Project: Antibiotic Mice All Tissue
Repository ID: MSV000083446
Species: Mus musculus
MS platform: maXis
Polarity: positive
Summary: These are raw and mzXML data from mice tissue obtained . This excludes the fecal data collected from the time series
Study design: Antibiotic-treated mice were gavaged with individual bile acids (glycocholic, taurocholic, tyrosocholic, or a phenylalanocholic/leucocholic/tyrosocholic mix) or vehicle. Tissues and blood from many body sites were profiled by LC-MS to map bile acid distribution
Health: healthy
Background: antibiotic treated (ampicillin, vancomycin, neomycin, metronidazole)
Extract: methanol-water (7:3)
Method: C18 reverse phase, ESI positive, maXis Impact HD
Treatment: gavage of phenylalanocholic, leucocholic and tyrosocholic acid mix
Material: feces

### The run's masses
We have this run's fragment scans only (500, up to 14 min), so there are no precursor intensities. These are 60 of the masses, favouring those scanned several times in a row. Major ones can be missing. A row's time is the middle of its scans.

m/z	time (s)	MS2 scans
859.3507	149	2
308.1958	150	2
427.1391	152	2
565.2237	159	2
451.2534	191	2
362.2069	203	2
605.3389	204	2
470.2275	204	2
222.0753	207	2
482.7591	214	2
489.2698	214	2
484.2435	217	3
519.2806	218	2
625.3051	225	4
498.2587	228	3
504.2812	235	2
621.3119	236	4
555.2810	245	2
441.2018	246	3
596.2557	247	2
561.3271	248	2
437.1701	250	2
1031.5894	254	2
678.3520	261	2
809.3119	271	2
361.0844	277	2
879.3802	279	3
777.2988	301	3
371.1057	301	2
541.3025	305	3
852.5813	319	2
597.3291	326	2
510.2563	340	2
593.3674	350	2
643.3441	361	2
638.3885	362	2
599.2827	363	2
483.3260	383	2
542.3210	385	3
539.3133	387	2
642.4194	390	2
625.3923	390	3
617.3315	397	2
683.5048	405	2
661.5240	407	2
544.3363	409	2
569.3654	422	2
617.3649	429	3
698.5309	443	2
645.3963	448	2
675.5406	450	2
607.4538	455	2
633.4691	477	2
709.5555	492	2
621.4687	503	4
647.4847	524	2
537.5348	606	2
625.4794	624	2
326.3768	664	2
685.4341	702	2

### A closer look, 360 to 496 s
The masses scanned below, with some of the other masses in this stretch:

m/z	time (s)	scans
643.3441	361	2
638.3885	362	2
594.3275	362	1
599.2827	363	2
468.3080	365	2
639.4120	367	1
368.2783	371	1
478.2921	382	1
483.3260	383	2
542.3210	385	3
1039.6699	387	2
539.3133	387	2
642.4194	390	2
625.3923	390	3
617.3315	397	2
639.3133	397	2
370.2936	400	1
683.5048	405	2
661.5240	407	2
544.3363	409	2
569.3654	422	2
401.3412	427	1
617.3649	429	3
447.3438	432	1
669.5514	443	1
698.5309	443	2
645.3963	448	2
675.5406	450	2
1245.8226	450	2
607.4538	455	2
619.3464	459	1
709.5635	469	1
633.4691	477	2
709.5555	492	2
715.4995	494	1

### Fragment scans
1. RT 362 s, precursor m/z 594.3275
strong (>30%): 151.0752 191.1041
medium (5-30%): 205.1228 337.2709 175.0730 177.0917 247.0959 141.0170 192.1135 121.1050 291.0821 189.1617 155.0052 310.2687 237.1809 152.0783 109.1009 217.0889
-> Fragments: 205.1228 C13H17O2+, 151.0752 C9H11O2+. C31H48NO10+; most likely C31H44O10 as [M+NH4]+. No structure assigned. Confidence 0.93.

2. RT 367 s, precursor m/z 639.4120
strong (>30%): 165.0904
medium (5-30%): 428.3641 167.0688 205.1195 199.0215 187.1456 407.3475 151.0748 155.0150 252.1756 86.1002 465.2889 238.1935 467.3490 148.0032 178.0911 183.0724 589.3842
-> C35H59O10+; most likely C35H58O10 as [M+H]+. No structure assigned. This scan alone may not settle the call. Confidence 0.71.

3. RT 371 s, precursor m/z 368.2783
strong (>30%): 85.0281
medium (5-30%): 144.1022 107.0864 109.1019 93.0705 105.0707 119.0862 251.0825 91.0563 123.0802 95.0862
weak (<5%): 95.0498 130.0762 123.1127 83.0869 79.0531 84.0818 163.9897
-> Peaks explained: 144.1022 C7H14NO2+, 107.0864 C8H11+, 85.0281 C4H5O2+. The ion is C21H38NO4+. Confidence 1.00. Likely class: Fatty Acyls.

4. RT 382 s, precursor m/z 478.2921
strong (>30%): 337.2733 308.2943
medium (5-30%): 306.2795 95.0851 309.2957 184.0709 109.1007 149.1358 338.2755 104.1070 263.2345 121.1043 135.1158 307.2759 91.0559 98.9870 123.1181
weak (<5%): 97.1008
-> The ion is C23H45NO7P+. Confidence 1.00. Likely class: Glycerophospholipids.

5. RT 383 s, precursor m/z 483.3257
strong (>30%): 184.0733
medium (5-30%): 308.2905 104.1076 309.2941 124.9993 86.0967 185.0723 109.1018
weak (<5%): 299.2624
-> Small ions: 109.1018 C8H13+, 104.1076 C5H14NO+, 86.0967 C5H12N+. No formula scored well. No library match.

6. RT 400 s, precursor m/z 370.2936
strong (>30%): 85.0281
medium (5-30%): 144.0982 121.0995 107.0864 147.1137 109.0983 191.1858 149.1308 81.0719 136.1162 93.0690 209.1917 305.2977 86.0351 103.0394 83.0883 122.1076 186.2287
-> Assigned ions: 107.0864 C8H11+, 93.0690 C7H9+, 85.0281 C4H5O2+. The ion is C21H40NO4+. Confidence 0.99.

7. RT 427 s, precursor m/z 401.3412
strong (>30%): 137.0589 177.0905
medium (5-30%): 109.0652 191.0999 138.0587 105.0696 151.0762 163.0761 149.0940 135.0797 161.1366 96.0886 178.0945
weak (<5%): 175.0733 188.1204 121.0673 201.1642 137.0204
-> Fragments: 177.0905 C11H13O2+, 137.0589 C8H9O2+, 109.0652 C7H9O+, 105.0696 C8H9+. The ion is C27H45O2+. Confidence 0.99. Likely class: Prenol lipids.

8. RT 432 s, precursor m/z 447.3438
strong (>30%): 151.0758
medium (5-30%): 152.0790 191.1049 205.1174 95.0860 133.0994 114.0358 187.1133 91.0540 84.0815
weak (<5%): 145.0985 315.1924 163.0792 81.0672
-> Best ion formula, uncertain: C28H47O4+. This scan alone may not settle the call. Confidence 0.78.
Chance of each structure for C28H46O4 [M+H]+: 13'-Carboxy-gamma-tocopherol, Cc1c(O)cc2c(c1C)OC(C)(CCCC(C)CCCC(C)CCCC(C)C(=O)O)CC2, p=16% | other, p=84%

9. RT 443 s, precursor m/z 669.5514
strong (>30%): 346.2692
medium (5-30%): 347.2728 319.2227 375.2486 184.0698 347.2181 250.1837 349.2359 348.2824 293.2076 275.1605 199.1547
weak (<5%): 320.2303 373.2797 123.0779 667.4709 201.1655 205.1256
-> Best ion formula, uncertain: C40H74N2NaO4+. This scan alone may not settle the call. Confidence 0.84.

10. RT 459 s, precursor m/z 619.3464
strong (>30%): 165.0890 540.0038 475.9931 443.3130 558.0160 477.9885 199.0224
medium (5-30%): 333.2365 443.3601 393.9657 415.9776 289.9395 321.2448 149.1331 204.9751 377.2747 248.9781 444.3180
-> Mass differences fit C6H8O6 to 443.3130. Small ions: 149.1331 C11H17+. No formula scored well. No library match.

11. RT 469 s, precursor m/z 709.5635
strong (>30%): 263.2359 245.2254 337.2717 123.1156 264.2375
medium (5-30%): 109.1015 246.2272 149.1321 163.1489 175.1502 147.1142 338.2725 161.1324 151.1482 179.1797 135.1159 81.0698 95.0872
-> Assigned ions: 337.2717 C21H37O3+, 263.2359 C18H31O+, 245.2254 C18H29+. The ion is C42H77O8+. Confidence 1.00.

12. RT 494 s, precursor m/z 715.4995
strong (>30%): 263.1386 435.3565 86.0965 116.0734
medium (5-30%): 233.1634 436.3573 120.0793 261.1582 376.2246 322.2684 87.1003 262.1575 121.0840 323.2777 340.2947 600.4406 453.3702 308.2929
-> Peaks explained: 263.1386 C14H19N2O3+, 233.1634 C14H21N2O+, 120.0793 C8H10N+, 86.0965 C5H12N+. C40H67N4O7+; most likely C40H66N4O7 as [M+H]+. No structure assigned. Confidence 0.94. Likely class: Polypeptides.

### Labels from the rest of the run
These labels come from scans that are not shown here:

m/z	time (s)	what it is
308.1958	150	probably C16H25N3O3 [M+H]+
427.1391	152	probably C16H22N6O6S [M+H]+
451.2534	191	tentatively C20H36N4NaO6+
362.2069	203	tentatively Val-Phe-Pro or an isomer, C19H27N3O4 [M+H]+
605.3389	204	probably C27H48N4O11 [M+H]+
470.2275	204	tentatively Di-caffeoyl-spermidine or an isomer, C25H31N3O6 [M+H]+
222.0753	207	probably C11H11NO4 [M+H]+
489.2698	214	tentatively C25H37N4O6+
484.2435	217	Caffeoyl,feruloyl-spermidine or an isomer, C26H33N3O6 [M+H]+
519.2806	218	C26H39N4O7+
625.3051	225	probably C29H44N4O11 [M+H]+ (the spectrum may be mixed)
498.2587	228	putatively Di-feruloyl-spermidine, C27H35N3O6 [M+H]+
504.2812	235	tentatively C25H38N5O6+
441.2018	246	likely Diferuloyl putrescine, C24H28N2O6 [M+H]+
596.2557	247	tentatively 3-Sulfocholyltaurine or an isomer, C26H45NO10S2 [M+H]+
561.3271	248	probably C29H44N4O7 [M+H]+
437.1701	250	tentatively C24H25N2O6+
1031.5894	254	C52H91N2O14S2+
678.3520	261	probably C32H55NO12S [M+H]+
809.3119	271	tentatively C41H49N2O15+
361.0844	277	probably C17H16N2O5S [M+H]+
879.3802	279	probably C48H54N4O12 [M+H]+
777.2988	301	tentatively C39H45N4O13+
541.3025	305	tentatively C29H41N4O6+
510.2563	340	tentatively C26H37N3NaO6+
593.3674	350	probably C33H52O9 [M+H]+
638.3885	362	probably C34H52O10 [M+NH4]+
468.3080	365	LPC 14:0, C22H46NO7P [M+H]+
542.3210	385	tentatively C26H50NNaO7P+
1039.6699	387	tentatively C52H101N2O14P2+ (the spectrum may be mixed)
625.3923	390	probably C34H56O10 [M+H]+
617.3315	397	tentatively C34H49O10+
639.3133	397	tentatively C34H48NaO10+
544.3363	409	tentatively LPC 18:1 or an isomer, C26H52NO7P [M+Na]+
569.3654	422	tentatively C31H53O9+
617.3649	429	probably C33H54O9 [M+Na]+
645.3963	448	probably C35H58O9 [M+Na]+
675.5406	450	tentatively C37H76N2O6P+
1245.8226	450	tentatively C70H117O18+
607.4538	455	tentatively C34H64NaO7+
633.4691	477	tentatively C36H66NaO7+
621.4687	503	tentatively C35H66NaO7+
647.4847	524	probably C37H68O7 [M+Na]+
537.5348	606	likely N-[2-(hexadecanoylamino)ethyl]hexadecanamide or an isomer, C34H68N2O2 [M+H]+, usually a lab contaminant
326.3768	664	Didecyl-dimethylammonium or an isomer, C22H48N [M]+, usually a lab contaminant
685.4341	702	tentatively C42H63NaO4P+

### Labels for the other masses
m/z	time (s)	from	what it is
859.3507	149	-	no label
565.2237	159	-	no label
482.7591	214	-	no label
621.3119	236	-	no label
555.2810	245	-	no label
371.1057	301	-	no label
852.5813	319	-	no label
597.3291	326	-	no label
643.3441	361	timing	probably [M+Na]+ of the molecule that gives 638.3885 (C34H52O10)
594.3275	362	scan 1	probably C31H44O10 [M+NH4]+
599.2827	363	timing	probably [M+Na]+ of the molecule that gives 594.3275 (C31H44O10)
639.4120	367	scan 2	probably C35H58O10 [M+H]+
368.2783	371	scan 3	C21H38NO4+
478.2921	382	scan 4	C23H45NO7P+
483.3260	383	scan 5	no label
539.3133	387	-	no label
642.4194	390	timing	probably [M+NH4]+ of the molecule that gives 625.3923 (C34H56O10)
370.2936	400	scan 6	C21H40NO4+
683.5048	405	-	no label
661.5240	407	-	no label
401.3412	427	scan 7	C27H45O2+
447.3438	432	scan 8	tentatively C28H47O4+
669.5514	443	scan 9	tentatively C40H74N2NaO4+
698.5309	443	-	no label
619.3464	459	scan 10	no label
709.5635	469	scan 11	C42H77O8+
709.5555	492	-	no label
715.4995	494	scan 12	probably C40H66N4O7 [M+H]+
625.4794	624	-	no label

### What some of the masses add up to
- At 362 s, 2 masses probably come from one molecule, C34H52O10: 638.3885 [M+NH4]+ and 643.3441 [M+Na]+.
- At 362 s, 2 masses probably come from one molecule, C31H44O10: 594.3275 [M+NH4]+ and 599.2827 [M+Na]+.
- At 390 s, 2 masses probably come from one molecule, C34H56O10: 625.3923 [M+H]+ and 642.4194 [M+NH4]+.